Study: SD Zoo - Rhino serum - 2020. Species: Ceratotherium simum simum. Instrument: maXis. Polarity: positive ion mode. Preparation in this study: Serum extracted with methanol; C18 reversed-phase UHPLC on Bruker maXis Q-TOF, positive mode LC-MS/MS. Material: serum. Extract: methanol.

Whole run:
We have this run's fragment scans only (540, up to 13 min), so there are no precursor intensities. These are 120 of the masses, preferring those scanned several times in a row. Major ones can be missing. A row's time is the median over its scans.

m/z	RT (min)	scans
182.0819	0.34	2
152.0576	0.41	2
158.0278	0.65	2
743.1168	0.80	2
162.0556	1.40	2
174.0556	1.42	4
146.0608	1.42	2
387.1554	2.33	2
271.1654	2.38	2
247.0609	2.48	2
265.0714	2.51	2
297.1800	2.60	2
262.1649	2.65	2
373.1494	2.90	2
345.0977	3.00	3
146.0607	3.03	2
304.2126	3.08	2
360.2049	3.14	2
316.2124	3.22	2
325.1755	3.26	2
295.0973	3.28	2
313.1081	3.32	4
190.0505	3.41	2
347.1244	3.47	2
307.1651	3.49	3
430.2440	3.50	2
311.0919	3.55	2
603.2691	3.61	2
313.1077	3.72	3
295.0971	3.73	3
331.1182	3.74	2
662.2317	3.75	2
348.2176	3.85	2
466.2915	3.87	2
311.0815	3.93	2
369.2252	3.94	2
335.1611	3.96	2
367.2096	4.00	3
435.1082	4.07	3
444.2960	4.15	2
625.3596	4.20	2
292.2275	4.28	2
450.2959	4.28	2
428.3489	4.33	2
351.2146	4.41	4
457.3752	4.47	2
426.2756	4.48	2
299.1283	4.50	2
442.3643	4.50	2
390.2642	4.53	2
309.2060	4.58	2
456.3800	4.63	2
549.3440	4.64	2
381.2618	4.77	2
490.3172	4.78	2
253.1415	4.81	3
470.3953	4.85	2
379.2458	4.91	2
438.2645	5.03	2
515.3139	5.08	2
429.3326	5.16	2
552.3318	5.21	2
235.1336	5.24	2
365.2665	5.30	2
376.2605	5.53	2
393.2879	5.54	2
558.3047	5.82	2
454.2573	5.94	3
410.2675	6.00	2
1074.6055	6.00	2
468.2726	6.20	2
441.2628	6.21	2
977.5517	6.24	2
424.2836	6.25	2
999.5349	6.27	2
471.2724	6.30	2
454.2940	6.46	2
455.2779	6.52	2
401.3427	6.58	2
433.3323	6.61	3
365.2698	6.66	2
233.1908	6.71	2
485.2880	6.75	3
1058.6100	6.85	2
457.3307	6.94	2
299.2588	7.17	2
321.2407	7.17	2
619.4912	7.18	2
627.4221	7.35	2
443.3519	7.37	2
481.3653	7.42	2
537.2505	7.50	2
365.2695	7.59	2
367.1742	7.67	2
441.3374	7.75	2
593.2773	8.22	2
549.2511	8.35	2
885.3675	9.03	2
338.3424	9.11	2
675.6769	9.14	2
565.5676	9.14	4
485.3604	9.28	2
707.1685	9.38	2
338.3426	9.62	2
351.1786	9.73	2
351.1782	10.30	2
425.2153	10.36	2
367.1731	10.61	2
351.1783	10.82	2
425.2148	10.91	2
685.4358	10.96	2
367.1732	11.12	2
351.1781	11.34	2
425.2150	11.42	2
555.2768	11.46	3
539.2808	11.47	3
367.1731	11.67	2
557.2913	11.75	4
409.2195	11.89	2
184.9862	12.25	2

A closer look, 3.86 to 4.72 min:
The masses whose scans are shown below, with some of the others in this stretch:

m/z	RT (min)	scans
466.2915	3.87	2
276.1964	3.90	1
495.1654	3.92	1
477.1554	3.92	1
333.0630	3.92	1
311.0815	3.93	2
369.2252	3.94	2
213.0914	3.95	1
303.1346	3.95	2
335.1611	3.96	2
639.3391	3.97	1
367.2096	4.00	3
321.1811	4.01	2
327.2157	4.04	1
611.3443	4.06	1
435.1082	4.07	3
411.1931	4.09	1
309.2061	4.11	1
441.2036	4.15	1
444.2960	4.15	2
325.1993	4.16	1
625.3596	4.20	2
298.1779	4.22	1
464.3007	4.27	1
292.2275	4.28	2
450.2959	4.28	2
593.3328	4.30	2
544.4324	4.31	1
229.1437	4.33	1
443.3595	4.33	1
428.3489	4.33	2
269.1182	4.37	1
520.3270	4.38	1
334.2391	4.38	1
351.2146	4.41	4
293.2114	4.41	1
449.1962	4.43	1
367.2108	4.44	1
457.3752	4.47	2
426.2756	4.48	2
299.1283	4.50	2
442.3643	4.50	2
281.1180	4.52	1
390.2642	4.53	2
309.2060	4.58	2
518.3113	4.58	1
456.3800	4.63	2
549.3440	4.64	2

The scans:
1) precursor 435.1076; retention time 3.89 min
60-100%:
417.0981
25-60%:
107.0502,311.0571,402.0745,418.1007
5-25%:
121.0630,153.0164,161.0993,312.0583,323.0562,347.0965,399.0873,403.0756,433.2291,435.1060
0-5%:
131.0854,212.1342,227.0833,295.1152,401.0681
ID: Ion C24H19O8+, likely [M+H]+ of C24H18O8; structure open.
Peak assignments:
- 107.0502: C7H7O+
- 131.0854: C10H11+
- 295.1152: C22H15O+ (C2H4O7 lost)
- 311.0571: C17H11O6+ (C7H8O2 lost)
- 323.0562: C18H11O6+ (C6H8O2 lost)
- 399.0873: C24H15O6+ (2 H2O lost)
- 401.0681: C23H13O7+
- 402.0745: C23H14O7+•
- 417.0981: C24H17O7+ (H2O lost)
- 435.1060: precursor

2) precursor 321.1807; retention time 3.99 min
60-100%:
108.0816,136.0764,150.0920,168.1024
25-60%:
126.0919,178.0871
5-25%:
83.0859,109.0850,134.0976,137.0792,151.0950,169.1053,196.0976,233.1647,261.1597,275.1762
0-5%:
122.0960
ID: Ion C17H25N2O4+, likely [M+H]+ of C17H24N2O4; structure open.
Peak assignments:
- 83.0859: C6H11+
- 108.0816: C7H10N+
- 122.0960: C8H12N+ (C9H13NO4 lost)
- 126.0919: C7H12NO+ (C10H13NO3 lost)
- 134.0976: C9H12N+ (C8H13NO4 lost)
- 136.0764: C8H10NO+ (C9H15NO3 lost)
- 150.0920: C9H12NO+ (C8H13NO3 lost)
- 168.1024: C9H14NO2+ (C8H11NO2 lost)
- 178.0871: C10H12NO2+ (C7H13NO2 lost)
- 196.0976: C10H14NO3+ (C7H11NO lost)
- 233.1647: C14H21N2O+ (C3H4O3 lost)
- 261.1597: C15H21N2O2+ (C2H4O2 lost)
- 275.1762: C16H23N2O2+ (CH2O2 lost)

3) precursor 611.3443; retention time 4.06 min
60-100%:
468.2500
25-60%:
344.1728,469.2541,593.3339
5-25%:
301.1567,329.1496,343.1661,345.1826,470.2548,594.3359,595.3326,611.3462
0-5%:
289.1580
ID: Ion C33H47N4O7+, likely [M+H]+ of C33H46N4O7; structure open. Likely class: Tetrapyrroles and derivatives.
Peak assignments:
- 289.1580: C16H21N2O3+
- 301.1567: C17H21N2O3+
- 343.1661: C19H23N2O4+
- 344.1728: C16H26NO7+
- 345.1826: C19H25N2O4+
- 468.2500: C26H34N3O5+ (C7H13NO2 lost)
- 593.3339: C33H45N4O6+ (H2O lost)
- 611.3462: precursor
Structure candidates for C33H46N4O7 [M+H]+, most likely first:
- CCC1C(C=C2NC(Cc3[nH]c(CC4NC(=O)C(C(C)O)=C4C)c(C)c3CCC(=O)O)=C(CCC(=O)O)C2C)NC(=O)C1C: 0.06
- CC=C1C(O)NC(Cc2[nH]c(C=c3[nH]c(=C(O)C4NC(=O)C(C)C4CC)c(C)c3CCC(=O)O)c(CCC(=O)O)c2C)C1C: 0.06
- other: 0.88

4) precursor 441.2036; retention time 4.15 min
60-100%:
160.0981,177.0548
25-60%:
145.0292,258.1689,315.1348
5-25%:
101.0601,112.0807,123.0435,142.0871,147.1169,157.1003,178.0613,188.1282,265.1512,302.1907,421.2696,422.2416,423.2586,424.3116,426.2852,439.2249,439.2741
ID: Tentatively Diferuloyl putrescine, COc1cc(C=CC(=O)NCCCCNC(=O)C=Cc2ccc(O)c(OC)c2)ccc1O or a related isomer (C24H28N2O6, [M+H]+).
Peak assignments:
- 101.0601: C5H9O2+
- 142.0871: C7H12NO2+
- 145.0292: C9H5O2+
- 147.1169: C11H15+
- 160.0981: C7H14NO3+
- 177.0548: C10H9O3+
- 188.1282: C9H18NO3+
- 302.1907: C22H24N+ (C2H5NO6 lost)
- 315.1348: C17H19N2O4+ (C7H10O2 lost)
Structure candidates for C24H28N2O6 [M+H]+, most likely first:
- Diferuloyl putrescine, COc1cc(C=CC(=O)NCCCCNC(=O)C=Cc2ccc(O)c(OC)c2)ccc1O: 0.41
- other: 0.59

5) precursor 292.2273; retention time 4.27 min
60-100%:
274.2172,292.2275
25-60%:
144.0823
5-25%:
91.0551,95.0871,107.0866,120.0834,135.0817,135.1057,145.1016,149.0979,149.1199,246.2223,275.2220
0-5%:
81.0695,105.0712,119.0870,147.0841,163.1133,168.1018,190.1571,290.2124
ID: Ion C18H30NO2+, likely [M+H]+ of C18H29NO2; structure open.
Peak assignments:
- 81.0695: C6H9+
- 91.0551: C7H7+
- 95.0871: C7H11+ (C11H19NO2 lost)
- 105.0712: C8H9+ (C10H21NO2 lost)
- 107.0866: C8H11+ (C10H19NO2 lost)
- 119.0870: C9H11+ (C9H19NO2 lost)
- 135.0817: C9H11O+ (C9H19NO lost)
- 135.1057: C9H13N+•
- 144.0823: C10H10N+
- 145.1016: C11H13+ (C7H17NO2 lost)
- 149.0979: C10H13O+ (C8H17NO lost)
- 149.1199: C10H15N+•
- 163.1133: C11H15O+ (C7H15NO lost)
- 168.1018: C9H14NO2+ (C9H16 lost)
- 246.2223: C17H28N+ (CH2O2 lost)
- 274.2172: C18H28NO+ (H2O lost)
- 292.2275: precursor

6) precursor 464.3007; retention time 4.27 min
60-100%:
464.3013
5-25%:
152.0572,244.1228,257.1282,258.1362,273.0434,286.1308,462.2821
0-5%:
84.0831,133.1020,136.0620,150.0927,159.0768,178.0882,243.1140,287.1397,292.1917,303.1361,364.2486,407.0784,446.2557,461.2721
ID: Fragments with one fitting formula: 159.0768 C6H11N2O3+, 150.0927 C9H12NO+, 133.1020 C10H13+. No confident formula. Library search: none.

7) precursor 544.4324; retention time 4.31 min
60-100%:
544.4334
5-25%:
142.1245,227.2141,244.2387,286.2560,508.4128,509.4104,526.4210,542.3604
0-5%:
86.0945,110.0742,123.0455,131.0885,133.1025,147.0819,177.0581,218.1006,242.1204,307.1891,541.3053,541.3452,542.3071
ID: Mass differences fit H2O to 526.4210, 2 H2O to 508.4128. Fragments with one fitting formula: 142.1245 C8H16NO+, 133.1025 C10H13+, 123.0455 C7H7O2+. No confident formula. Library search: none.

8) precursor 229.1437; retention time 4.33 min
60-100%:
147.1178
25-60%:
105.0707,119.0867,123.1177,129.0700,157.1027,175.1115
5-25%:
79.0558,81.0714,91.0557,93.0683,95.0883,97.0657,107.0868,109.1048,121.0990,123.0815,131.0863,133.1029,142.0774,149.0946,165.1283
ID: Ion C12H21O4+, likely [M+H]+ of C12H20O4; structure open.
Peak assignments:
- 81.0714: C6H9+ (C6H12O4 lost)
- 91.0557: C7H7+
- 97.0657: C6H9O+ (C6H12O3 lost)
- 105.0707: C8H9+
- 107.0868: C8H11+ (C4H10O4 lost)
- 119.0867: C9H11+
- 123.0815: C8H11O+ (C4H10O3 lost)
- 123.1177: C9H15+ (C3H6O4 lost)
- 129.0700: C10H9+
- 131.0863: C10H11+
- 133.1029: C10H13+
- 142.0774: C11H10+•
- 147.1178: C11H15+
- 157.1027: C12H13+
- 165.1283: C11H17O+ (CH2O2 + H2O lost)
- 175.1115: C12H15O+ (3 H2O lost)

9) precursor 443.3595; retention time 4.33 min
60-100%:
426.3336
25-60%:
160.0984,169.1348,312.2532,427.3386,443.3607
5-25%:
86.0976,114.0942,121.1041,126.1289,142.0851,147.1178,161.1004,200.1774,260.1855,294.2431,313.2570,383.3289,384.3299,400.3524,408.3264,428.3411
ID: Tentative composition C23H47N4O4+.
Peak assignments:
- 86.0976: C5H12N+
- 126.1289: C8H16N+
- 147.1178: C11H15+
- 160.0984: C7H14NO3+
- 169.1348: C9H17N2O+
- 200.1774: C10H22N3O+
- 294.2431: C18H32NO2+ (C5H15N3O2 lost)
- 383.3289: C22H43N2O3+ (CH4N2O lost)
- 408.3264: C23H42N3O3+ (H2O + NH3 lost)
- 426.3336: C23H44N3O4+ (NH3 lost)
- 443.3607: precursor

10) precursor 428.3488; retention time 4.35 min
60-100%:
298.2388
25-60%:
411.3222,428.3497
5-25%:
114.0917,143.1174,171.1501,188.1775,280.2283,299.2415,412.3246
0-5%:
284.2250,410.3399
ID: Tentative composition C23H46N3O4+.
Peak assignments:
- 114.0917: C6H12NO+
- 171.1501: C9H19N2O+
- 188.1775: C9H22N3O+
- 280.2283: C17H30NO2+ (C6H16N2O2 lost)
- 284.2250: C16H30NO3+ (C7H16N2O lost)
- 298.2388: C17H32NO3+ (C6H14N2O lost)
- 410.3399: C23H44N3O3+ (H2O lost)
- 411.3222: C23H43N2O4+ (NH3 lost)
- 428.3497: precursor
Structure candidates for C23H45N3O4 [M+H]+, most likely first:
- CC(=O)NCCCCNCCCNC(=O)CCCCCCCCCCCCC(=O)O (in silico): 0.18
- other: 0.82

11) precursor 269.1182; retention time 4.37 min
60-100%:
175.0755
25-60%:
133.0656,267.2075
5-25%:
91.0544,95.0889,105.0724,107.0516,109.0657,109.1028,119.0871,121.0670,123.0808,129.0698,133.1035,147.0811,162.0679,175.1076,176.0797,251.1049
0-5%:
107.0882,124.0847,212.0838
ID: Ion formula C17H17O3+; adduct and structure open.
Peak assignments:
- 91.0544: C7H7+ (C10H10O3 lost)
- 109.0657: C7H9O+ (C10H8O2 lost)
- 119.0871: C9H11+ (C8H6O3 lost)
- 123.0808: C8H11O+ (C9H6O2 lost)
- 129.0698: C10H9+ (C7H8O3 lost)
- 133.0656: C9H9O+ (C8H8O2 lost)
- 147.0811: C10H11O+ (C7H6O2 lost)
- 162.0679: C10H10O2+•
- 175.0755: C11H11O2+ (C6H6O lost)
Structure candidates for C17H18O4 [M+H-H2O]+, most likely first:
- Diphenolic acid, CC(CCC(=O)O)(c1ccc(O)cc1)c1ccc(O)cc1: 0.26
- other: 0.74

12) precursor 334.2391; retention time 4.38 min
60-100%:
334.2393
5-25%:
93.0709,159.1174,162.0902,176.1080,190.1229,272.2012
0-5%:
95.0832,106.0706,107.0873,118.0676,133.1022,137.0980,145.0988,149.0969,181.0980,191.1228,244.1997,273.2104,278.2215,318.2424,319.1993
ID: Tentative composition C20H32NO3+.

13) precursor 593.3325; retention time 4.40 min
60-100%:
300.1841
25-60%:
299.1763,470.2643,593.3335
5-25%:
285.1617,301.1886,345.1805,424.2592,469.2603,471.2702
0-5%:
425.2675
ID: Ion C33H45N4O6+, likely [M+H]+ of C33H44N4O6; structure open. Likely class: Tetrapyrroles and derivatives.
Peak assignments:
- 285.1617: C17H21N2O2+
- 299.1763: C18H23N2O2+
- 425.2675: C22H37N2O6+ (C11H8N2 lost)
- 469.2603: C28H37O6+ (C5H8N4 lost)
- 470.2643: C26H36N3O5+ (C7H9NO lost)
- 593.3335: precursor
Structure candidates for C33H44N4O6 [M+H]+, most likely first:
- Urobilinogen, CCC1=C(C)C(Cc2[nH]c(Cc3[nH]c(CC4NC(=O)C(C)=C4CC)c(C)c3CCC(=O)O)c(CCC(=O)O)c2C)NC1=O: 0.49
- CCC=C(C)C(Cc1[nH]c(C=C2N=C(CC3NC(=O)C(C)=C3CC)C(C)=C2CCC(=O)O)c(CCC(=O)O)c1C)NC=O: 0.04
- other: 0.47

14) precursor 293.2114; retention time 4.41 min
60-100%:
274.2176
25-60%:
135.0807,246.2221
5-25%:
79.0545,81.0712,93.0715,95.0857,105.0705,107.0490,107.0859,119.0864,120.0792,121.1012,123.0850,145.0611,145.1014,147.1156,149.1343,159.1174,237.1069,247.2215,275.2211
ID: Fragments with one fitting formula: 159.1174 C12H15+, 149.1343 C11H17+, 145.1014 C11H13+, 121.1012 C9H13+, 119.0864 C9H11+, 107.0859 C8H11+, 105.0705 C8H9+, 95.0857 C7H11+, 93.0715 C7H9+, 81.0712 C6H9+, 79.0545 C6H7+. No confident formula. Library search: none.

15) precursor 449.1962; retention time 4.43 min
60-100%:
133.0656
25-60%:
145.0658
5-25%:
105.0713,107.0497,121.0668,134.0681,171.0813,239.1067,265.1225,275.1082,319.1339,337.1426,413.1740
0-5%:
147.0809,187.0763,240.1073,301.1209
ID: Ion C27H29O6+, likely [M+H]+ of C27H28O6; structure open.
Peak assignments:
- 105.0713: C8H9+
- 107.0497: C7H7O+
- 133.0656: C9H9O+
- 145.0658: C10H9O+
- 147.0809: C10H11O+
- 171.0813: C12H11O+
- 187.0763: C12H11O2+
- 239.1067: C16H15O2+
- 265.1225: C18H17O2+ (C9H12O4 lost)
- 275.1082: C19H15O2+ (C8H14O4 lost)
- 319.1339: C21H19O3+ (C6H10O3 lost)
- 413.1740: C27H25O4+ (2 H2O lost)

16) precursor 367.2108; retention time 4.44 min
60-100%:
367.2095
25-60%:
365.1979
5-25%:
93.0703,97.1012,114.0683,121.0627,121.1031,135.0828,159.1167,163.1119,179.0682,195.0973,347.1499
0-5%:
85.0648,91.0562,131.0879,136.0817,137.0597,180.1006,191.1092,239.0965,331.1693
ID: Tentative composition C18H32NaO6+. A better scan would help confirm this.

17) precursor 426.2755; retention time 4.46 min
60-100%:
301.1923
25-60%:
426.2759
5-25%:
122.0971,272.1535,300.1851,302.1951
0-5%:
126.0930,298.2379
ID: Tentative composition C25H36N3O3+.
Peak assignments:
- 122.0971: C8H12N+
- 126.0930: C7H12NO+
- 298.2379: C17H32NO3+ (C8H4N2 lost)
- 300.1851: C18H24N2O2+•
- 301.1923: C18H25N2O2+ (C7H11NO lost)
- 426.2759: precursor

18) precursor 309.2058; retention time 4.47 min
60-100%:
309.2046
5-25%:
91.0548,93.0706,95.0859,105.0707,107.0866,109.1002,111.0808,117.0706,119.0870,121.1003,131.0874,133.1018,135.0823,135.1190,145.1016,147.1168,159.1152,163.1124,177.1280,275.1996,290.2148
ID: Ranked ion formulas (unconfirmed): C18H29O4+, score 0.81. Assuming C18H29O4+: assigned ions: 177.1280 C12H17O+, 163.1124 C11H15O+, 147.1168 C11H15+, 145.1016 C11H13+, 133.1018 C10H13+, 131.0874 C10H11+, 119.0870 C9H11+, 117.0706 C9H9+, 111.0808 C7H11O+, 107.0866 C8H11+, 105.0707 C8H9+, 95.0859 C7H11+, 93.0706 C7H9+, 91.0548 C7H7+. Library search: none.

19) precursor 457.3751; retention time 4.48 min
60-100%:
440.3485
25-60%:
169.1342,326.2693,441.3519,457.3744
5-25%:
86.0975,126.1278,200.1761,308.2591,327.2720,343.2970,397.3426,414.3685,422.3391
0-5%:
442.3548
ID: C24H49N4O4+ fits the precursor's mass; [M+H]+ of C24H48N4O4. Structure not assigned.
Peak assignments:
- 86.0975: C5H12N+
- 126.1278: C8H16N+
- 169.1342: C9H17N2O+
- 200.1761: C10H22N3O+
- 308.2591: C19H34NO2+ (C5H15N3O2 lost)
- 343.2970: C19H39N2O3+ (C5H10N2O lost)
- 397.3426: C23H45N2O3+ (CH4N2O lost)
- 414.3685: C23H48N3O3+ (HNCO lost)
- 422.3391: C24H44N3O3+ (H2O + NH3 lost)
- 440.3485: C24H46N3O4+ (NH3 lost)
- 457.3744: precursor

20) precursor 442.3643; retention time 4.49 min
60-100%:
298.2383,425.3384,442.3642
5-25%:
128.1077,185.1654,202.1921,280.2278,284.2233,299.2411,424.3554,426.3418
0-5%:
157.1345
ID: Ion C24H48N3O4+, likely [M+H]+ of C24H47N3O4; structure open. Likely class: Fatty Acyls.
Peak assignments:
- 128.1077: C7H14NO+
- 157.1345: C8H17N2O+
- 185.1654: C10H21N2O+
- 202.1921: C10H24N3O+
- 280.2278: C17H30NO2+ (C7H18N2O2 lost)
- 284.2233: C16H30NO3+ (C8H18N2O lost)
- 298.2383: C17H32NO3+ (C7H16N2O lost)
- 424.3554: C24H46N3O3+ (H2O lost)
- 425.3384: C24H45N2O4+ (NH3 lost)
- 442.3642: precursor

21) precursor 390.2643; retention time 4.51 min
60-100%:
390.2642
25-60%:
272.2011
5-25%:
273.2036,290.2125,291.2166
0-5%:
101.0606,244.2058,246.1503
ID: Ion C23H36NO4+, likely [M+H]+ of C23H35NO4; structure open.
Peak assignments:
- 101.0606: C5H9O2+
- 244.2058: C17H26N+ (C6H10O4 lost)
- 246.1503: C15H20NO2+ (C8H16O2 lost)
- 272.2011: C18H26NO+ (C5H10O3 lost)
- 290.2125: C18H28NO2+ (C5H8O2 lost)
- 390.2642: precursor

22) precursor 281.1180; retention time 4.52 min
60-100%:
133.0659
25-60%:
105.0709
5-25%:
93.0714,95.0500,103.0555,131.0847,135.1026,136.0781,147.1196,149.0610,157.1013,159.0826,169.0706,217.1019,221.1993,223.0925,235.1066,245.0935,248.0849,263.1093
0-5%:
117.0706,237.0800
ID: Ion formula C18H17O3+; adduct and structure open. Likely class: Furanoid lignans.
Peak assignments:
- 93.0714: C7H9+ (C11H8O3 lost)
- 95.0500: C6H7O+ (C12H10O2 lost)
- 103.0555: C8H7+ (C10H10O3 lost)
- 105.0709: C8H9+ (C10H8O3 lost)
- 117.0706: C9H9+ (C9H8O3 lost)
- 133.0659: C9H9O+ (C9H8O2 lost)
- 149.0610: C9H9O2+ (C9H8O lost)
- 157.1013: C12H13+ (C6H4O3 lost)
- 217.1019: C17H13+ (CH2O2 + H2O lost)
- 248.0849: C17H12O2+•
- 263.1093: C18H15O2+ (H2O lost)

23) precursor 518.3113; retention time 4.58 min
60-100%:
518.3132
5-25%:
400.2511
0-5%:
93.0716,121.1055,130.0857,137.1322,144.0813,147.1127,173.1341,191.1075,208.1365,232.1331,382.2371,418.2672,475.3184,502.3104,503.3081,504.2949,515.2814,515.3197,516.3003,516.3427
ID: Fragments with one fitting formula: 173.1341 C13H17+, 147.1127 C6H15N2O2+, 144.0813 C10H10N+. No confident formula. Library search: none.

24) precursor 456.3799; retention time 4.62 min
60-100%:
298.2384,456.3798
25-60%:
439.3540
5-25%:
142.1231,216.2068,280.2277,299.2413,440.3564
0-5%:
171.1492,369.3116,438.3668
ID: Ion C25H50N3O4+, likely [M+H]+ of C25H49N3O4; structure open. Likely class: Fatty Acyls.
Peak assignments:
- 142.1231: C8H16NO+
- 171.1492: C9H19N2O+
- 216.2068: C11H26N3O+
- 280.2277: C17H30NO2+ (C8H20N2O2 lost)
- 298.2384: C17H32NO3+ (C8H18N2O lost)
- 369.3116: C21H41N2O3+ (C4H9NO lost)
- 439.3540: C25H47N2O4+ (NH3 lost)
- 456.3798: precursor

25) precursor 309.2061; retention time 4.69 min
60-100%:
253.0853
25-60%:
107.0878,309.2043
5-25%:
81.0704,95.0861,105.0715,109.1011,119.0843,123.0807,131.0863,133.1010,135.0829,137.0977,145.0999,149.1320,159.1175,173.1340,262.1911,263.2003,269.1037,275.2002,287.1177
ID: Mass differences fit CH2O2 to 263.2003. Fragments with one fitting formula: 173.1340 C13H17+, 159.1175 C12H15+, 137.0977 C9H13O+, 131.0863 C10H11+, 105.0715 C8H9+, 95.0861 C7H11+, 81.0704 C6H9+. No confident formula. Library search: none.

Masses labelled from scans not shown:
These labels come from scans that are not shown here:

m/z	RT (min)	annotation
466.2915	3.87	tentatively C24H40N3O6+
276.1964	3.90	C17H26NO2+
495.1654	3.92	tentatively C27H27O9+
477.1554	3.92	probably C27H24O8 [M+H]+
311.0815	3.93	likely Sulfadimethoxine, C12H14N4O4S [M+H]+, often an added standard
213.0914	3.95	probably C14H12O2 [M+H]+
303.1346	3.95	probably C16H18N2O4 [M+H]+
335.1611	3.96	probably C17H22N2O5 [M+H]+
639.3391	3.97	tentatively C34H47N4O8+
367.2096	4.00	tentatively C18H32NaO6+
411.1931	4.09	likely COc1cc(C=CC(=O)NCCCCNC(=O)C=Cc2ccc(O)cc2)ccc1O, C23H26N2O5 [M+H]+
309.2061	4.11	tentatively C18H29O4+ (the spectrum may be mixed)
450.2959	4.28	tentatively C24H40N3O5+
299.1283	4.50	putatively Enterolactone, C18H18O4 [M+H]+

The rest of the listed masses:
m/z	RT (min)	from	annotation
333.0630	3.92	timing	probably [M+Na]+ of the molecule that gives 311.0815 (likely Sulfadimethoxine), often an added standard
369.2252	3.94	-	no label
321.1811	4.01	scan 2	probably C17H24N2O4 [M+H]+
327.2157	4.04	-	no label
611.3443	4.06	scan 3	probably C33H46N4O7 [M+H]+
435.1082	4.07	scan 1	probably C24H18O8 [M+H]+
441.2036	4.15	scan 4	tentatively Diferuloyl putrescine or an isomer, C24H28N2O6 [M+H]+
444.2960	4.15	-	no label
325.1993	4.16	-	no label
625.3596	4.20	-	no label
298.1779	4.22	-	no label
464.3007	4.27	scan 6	no label
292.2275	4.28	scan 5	probably C18H29NO2 [M+H]+
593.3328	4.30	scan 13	probably C33H44N4O6 [M+H]+
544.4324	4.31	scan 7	no label
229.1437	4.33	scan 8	probably C12H20O4 [M+H]+
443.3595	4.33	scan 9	tentatively C23H47N4O4+
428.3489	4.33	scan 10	tentatively C23H46N3O4+
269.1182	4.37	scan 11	C17H17O3+
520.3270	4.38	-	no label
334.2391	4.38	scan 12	tentatively C20H32NO3+
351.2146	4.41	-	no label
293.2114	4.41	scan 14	no label
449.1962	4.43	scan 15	probably C27H28O6 [M+H]+
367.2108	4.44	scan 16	tentatively C18H32NaO6+
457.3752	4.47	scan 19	probably C24H48N4O4 [M+H]+
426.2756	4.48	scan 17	tentatively C25H36N3O3+
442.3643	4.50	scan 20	probably C24H47N3O4 [M+H]+
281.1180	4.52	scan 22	C18H17O3+
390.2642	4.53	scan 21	probably C23H35NO4 [M+H]+
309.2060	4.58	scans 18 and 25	no label
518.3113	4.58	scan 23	no label
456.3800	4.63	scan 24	probably C25H49N3O4 [M+H]+
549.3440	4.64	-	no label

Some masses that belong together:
- At 3.93 min, 2 masses probably come from one molecule, likely Sulfadimethoxine (C12H14N4O4S), often an added standard: 311.0815 [M+H]+ and 333.0630 [M+Na]+.